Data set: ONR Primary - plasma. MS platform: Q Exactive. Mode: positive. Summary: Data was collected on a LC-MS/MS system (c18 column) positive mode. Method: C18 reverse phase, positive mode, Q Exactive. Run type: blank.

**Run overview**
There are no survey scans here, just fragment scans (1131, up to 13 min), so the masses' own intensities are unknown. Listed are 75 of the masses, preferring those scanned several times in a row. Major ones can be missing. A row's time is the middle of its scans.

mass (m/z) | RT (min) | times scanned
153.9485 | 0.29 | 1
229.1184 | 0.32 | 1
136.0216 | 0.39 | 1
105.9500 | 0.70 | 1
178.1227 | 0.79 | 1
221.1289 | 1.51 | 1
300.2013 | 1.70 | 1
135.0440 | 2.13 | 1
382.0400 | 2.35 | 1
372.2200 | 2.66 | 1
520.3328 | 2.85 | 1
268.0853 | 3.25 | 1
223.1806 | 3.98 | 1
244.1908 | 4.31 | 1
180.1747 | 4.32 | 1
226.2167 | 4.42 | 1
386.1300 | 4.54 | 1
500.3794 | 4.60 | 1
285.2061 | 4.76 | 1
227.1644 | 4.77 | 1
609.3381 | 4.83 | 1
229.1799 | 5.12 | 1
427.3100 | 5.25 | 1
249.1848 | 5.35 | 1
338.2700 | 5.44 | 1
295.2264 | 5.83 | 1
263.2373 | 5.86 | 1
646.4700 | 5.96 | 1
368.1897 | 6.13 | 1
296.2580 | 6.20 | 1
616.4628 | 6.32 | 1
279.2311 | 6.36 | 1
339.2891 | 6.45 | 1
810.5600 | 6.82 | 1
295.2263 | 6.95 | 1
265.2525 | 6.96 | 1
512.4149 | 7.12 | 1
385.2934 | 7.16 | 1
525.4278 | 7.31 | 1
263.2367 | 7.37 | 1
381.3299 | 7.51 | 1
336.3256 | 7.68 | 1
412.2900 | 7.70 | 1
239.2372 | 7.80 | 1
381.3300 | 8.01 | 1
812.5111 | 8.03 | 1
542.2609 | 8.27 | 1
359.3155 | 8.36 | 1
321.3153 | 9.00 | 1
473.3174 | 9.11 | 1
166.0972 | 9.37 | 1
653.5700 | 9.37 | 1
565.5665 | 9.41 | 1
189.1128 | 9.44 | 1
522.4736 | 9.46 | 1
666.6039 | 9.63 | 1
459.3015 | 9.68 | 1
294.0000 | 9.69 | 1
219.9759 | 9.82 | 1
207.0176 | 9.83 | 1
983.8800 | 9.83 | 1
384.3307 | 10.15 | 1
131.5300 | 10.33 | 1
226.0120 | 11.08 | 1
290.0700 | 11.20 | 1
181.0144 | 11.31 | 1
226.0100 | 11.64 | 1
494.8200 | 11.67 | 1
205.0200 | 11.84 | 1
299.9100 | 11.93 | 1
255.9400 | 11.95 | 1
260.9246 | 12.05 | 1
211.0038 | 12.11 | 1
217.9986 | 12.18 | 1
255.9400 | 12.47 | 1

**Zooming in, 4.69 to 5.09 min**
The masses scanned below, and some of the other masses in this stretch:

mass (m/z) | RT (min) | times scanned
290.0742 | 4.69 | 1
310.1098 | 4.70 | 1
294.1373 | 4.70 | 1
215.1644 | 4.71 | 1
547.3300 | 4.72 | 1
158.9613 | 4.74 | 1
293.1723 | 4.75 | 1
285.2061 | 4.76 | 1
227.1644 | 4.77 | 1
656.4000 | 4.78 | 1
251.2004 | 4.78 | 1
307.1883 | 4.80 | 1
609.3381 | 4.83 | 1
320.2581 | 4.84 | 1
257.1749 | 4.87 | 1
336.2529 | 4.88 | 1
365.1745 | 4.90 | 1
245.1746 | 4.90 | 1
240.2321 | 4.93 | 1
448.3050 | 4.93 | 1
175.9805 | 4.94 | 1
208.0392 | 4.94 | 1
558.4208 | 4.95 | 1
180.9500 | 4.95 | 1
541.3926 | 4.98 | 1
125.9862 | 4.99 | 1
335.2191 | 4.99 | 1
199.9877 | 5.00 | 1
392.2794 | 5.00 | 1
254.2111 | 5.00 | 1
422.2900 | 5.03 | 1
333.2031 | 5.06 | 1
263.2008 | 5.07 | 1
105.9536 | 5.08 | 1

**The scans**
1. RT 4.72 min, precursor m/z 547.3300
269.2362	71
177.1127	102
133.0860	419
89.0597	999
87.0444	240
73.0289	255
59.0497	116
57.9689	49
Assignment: [M+H]+ of C24H50O13, probably dodecaethylene glycol, OCCOCCOCCOCCOCCOCCOCCOCCOCCOCCOCCOCCO. Class: Organooxygen compounds.
Chance of each structure for C24H50O13 [M+H]+: dodecaethylene glycol, OCCOCCOCCOCCOCCOCCOCCOCCOCCOCCOCCOCCO (82%) | none of these (18%)
Fragment ions: 59.0497 = C3H7O+ | 73.0289 = C3H5O2+ | 87.0444 = C4H7O2+ | 89.0597 = C4H9O2+ (*CCOCCO) | 133.0860 = C6H13O3+ (*CCOCCOCCO) | 177.1127 = C8H17O4+ (*CCOCCOCCOCCO)

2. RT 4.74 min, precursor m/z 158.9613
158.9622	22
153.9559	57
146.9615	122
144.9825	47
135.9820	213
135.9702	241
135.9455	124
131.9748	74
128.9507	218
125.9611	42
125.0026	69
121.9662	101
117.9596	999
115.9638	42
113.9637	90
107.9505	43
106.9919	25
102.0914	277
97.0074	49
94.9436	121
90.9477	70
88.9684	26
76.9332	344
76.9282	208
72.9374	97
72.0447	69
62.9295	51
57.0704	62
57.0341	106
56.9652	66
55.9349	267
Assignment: Likely inorganic or metal-containing ion.

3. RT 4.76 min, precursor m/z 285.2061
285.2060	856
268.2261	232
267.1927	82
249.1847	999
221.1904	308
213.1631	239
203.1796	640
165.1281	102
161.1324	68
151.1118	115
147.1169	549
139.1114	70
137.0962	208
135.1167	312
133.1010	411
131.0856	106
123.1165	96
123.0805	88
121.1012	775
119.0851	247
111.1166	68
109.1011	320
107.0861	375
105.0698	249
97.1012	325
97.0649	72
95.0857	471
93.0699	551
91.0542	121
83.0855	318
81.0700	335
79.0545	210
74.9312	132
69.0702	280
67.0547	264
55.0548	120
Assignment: Composition C16H29O4+; not identified further.
Fragment ions: 55.0548 = C4H7+ | 67.0547 = C5H7+ | 69.0702 = C5H9+ | 79.0545 = C6H7+ | 81.0700 = C6H9+ | 83.0855 = C6H11+ | 91.0542 = C7H7+ | 93.0699 = C7H9+ (C9H20O4 lost) | 95.0857 = C7H11+ (C9H18O4 lost) | 97.0649 = C6H9O+ (C10H20O3 lost) | 97.1012 = C7H13+ (C9H16O4 lost) | 105.0698 = C8H9+ | 107.0861 = C8H11+ (C8H18O4 lost) | 109.1011 = C8H13+ (C8H16O4 lost) | 111.1166 = C8H15+ (C8H14O4 lost) | 119.0851 = C9H11+ | 121.1012 = C9H13+ (C7H16O4 lost) | 123.0805 = C8H11O+ (C8H18O3 lost) | 123.1165 = C9H15+ (C7H14O4 lost) | 131.0856 = C10H11+ | 133.1010 = C10H13+ | 135.1167 = C10H15+ (C6H14O4 lost) | 137.0962 = C9H13O+ (C7H16O3 lost) | 139.1114 = C9H15O+ (C7H14O3 lost) | 147.1169 = C11H15+ | 151.1118 = C10H15O+ (C6H14O3 lost) | 165.1281 = C11H17O+ (C5H12O3 lost) | 203.1796 = C15H23+ | 213.1631 = C16H21+ | 221.1904 = C15H25O+ (CH2O2 + H2O lost) | 249.1847 = C16H25O2+ (2 H2O lost) | 285.2060 = C16H29O4+ (precursor)

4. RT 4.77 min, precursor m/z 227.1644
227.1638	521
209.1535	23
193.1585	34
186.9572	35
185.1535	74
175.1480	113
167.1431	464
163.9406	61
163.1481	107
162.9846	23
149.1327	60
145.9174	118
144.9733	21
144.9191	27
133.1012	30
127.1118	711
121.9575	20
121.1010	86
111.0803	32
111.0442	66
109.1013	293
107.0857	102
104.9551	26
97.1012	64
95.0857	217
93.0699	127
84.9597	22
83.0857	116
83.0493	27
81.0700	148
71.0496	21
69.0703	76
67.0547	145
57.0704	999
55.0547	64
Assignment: Composition C13H23O3+; not identified further.
Fragment ions: 55.0547 = C4H7+ (C9H16O3 lost) | 57.0704 = C4H9+ (C9H14O3 lost) | 67.0547 = C5H7+ (C8H16O3 lost) | 69.0703 = C5H9+ (C8H14O3 lost) | 81.0700 = C6H9+ (C7H14O3 lost) | 83.0857 = C6H11+ (C7H12O3 lost) | 93.0699 = C7H9+ (C6H14O3 lost) | 95.0857 = C7H11+ (C6H12O3 lost) | 97.1012 = C7H13+ (C6H10O3 lost) | 107.0857 = C8H11+ (C5H12O3 lost) | 109.1013 = C8H13+ (C5H10O3 lost) | 111.0442 = C6H7O2+ (C7H16O lost) | 121.1010 = C9H13+ (C4H10O3 lost) | 127.1118 = C8H15O+ (C5H8O2 lost) | 149.1327 = C11H17+ (C2H6O3 lost) | 163.1481 = C12H19+ (CH2O2 + H2O lost) | 167.1431 = C11H19O+ (C2H4O2 lost) | 185.1535 = C11H21O2+ (C2H2O lost) | 227.1638 = C13H23O3+ (precursor)

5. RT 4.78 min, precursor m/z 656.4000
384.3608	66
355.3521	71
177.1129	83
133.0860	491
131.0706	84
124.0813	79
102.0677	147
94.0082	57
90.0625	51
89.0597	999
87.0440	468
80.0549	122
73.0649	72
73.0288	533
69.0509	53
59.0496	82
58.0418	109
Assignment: Best ion formula, uncertain: C34H58NO11+.
Fragment ions: 59.0496 = C3H7O+ | 73.0288 = C3H5O2+ | 73.0649 = C4H9O+ | 87.0440 = C4H7O2+ | 89.0597 = C4H9O2+ | 131.0706 = C6H11O3+ | 133.0860 = C6H13O3+ | 177.1129 = C8H17O4+

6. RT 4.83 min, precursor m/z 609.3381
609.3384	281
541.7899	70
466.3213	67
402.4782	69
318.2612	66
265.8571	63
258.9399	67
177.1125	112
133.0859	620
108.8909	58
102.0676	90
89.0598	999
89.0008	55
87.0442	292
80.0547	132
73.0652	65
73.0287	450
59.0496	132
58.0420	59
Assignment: Low-mass fragments fit 133.0859 C6H13O3+, 89.0598 C4H9O2+, 87.0442 C4H7O2+, 73.0652 C4H9O+, 73.0287 C3H5O2+, 59.0496 C3H7O+. Ranked ion formulas (unconfirmed): C31H49N2O10+ 0.12.

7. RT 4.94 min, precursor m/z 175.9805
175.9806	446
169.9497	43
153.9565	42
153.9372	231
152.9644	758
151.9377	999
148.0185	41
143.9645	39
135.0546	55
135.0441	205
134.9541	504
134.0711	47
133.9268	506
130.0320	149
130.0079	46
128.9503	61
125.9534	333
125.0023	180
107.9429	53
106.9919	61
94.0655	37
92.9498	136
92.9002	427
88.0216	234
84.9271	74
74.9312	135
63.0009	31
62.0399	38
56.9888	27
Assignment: Likely inorganic or metal-containing ion.

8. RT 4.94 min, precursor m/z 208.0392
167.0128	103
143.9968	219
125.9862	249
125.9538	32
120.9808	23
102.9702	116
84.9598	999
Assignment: Probably not a sample metabolite as such: calcium adduct ion, CaC7H10N3O2+.

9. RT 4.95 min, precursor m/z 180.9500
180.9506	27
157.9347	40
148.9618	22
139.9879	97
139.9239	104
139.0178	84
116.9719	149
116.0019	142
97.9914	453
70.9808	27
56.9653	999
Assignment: Likely inorganic or metal-containing ion.

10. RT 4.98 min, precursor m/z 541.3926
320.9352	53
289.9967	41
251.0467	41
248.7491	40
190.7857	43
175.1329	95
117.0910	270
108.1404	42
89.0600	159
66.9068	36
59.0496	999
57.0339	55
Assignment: [M+H]+ of C27H56O10, probably PPG (9), CC(O)COC(C)COC(C)COC(C)COC(C)COC(C)COC(C)COC(C)COC(C)CO. Class: Organooxygen compounds.
Chance of each structure for C27H56O10 [M+H]+: PPG (9), CC(O)COC(C)COC(C)COC(C)COC(C)COC(C)COC(C)COC(C)COC(C)CO (87%) | none of these (13%)
Fragment ions: 57.0339 = C3H5O+ | 59.0496 = C3H7O+ | 89.0600 = C4H9O2+ (*COC(C)CO) | 117.0910 = C6H13O2+ | 175.1329 = C9H19O3+

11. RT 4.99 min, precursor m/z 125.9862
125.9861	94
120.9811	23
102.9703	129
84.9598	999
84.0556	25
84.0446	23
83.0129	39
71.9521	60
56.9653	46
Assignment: Probably not a sample metabolite as such: calcium adduct ion, CaC3H4NO2+.

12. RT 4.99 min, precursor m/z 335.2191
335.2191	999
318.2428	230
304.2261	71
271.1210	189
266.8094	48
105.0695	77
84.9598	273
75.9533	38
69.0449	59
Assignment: Composition C18H32NaO4+; not identified further. This scan alone may not settle the call.

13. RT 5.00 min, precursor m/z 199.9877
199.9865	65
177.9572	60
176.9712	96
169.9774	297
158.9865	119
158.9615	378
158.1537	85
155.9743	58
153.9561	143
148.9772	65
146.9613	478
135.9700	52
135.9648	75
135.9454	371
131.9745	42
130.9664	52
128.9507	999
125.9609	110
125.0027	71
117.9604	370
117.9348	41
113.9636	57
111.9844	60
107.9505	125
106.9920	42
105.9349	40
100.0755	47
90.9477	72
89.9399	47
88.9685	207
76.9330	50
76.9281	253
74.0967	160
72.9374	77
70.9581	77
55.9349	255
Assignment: Likely inorganic or metal-containing ion.

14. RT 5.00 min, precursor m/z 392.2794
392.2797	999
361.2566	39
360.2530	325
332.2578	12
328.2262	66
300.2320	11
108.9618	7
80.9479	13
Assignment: Ion C23H38NO4+, likely [M+H]+ of C23H37NO4; structure open. Class: Prenol lipids.
Chance of each structure for C23H37NO4 [M+H]+: CCN1CC2(C)CCC(OC)C34C5CC6C(OC)CC(O)(C(CC23)C14)C5C6O (22%) | CCN1CC2(COC)CCCC34C5CC6C(OC)CC(O)(C(CC23)C14)C5C6O (6%) | CCN1CC2CCC(OC)C34C2CC(C)(C13)C1(O)CC(OC)C2CC4C1C2O (5%) | CCN1CC2CCC(OC)C34C2CC(C13)C1(O)CC(OC)C2CC4C1C2OC (in silico) (3%) | none of these (64%)
Fragment ions: 328.2262 = C21H30NO2+ | 360.2530 = C22H34NO3+ (CH4O lost) | 392.2797 = C23H38NO4+ (precursor)

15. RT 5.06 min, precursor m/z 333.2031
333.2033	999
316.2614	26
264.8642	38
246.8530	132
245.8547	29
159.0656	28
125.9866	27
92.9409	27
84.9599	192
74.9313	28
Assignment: Best ion formula, uncertain: C18H30NaO4+. This ion alone may not settle the call.

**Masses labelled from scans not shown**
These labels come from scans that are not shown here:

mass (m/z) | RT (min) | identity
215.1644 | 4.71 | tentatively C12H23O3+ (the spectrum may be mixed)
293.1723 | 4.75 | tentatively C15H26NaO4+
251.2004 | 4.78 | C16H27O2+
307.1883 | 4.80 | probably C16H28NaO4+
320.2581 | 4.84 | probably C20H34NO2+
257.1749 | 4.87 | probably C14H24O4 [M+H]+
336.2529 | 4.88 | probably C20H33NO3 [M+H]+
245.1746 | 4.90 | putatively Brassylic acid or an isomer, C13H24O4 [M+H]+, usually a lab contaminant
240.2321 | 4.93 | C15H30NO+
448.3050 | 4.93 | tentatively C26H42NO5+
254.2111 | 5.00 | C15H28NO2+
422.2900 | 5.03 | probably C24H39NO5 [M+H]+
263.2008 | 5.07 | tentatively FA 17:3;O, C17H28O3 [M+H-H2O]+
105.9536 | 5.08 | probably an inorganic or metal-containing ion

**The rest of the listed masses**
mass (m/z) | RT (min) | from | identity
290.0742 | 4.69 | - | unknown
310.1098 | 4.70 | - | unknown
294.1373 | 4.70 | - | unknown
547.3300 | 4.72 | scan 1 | likely dodecaethylene glycol, C24H50O13 [M+H]+, usually a lab contaminant
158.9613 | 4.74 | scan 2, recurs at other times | probably an inorganic or metal-containing ion (perhaps background, or a peak's tail)
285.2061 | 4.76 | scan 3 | C16H29O4+
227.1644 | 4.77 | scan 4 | C13H23O3+
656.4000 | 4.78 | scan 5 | tentatively C34H58NO11+
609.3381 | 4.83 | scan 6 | unknown
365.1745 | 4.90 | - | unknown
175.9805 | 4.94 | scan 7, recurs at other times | probably an inorganic or metal-containing ion (perhaps background, or a peak's tail)
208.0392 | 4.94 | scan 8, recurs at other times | probably a calcium adduct ion (perhaps background, or a peak's tail)
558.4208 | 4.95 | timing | probably [M+NH4]+ of the molecule that gives 541.3926 (likely PPG (9)), usually a lab contaminant
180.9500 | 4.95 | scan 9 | probably an inorganic or metal-containing ion
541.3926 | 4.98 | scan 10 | likely PPG (9), C27H56O10 [M+H]+, usually a lab contaminant
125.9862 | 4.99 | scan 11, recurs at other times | probably a calcium adduct ion (perhaps background, or a peak's tail)
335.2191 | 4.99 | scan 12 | probably C18H32NaO4+
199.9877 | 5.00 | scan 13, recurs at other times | probably an inorganic or metal-containing ion (perhaps background, or a peak's tail)
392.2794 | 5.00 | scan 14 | probably C23H37NO4 [M+H]+
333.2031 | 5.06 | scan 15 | tentatively C18H30NaO4+

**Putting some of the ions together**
- At 4.98 min, 2 masses probably come from one molecule, likely PPG (9) (C27H56O10), usually a lab contaminant: 541.3926 [M+H]+ and 558.4208 [M+NH4]+.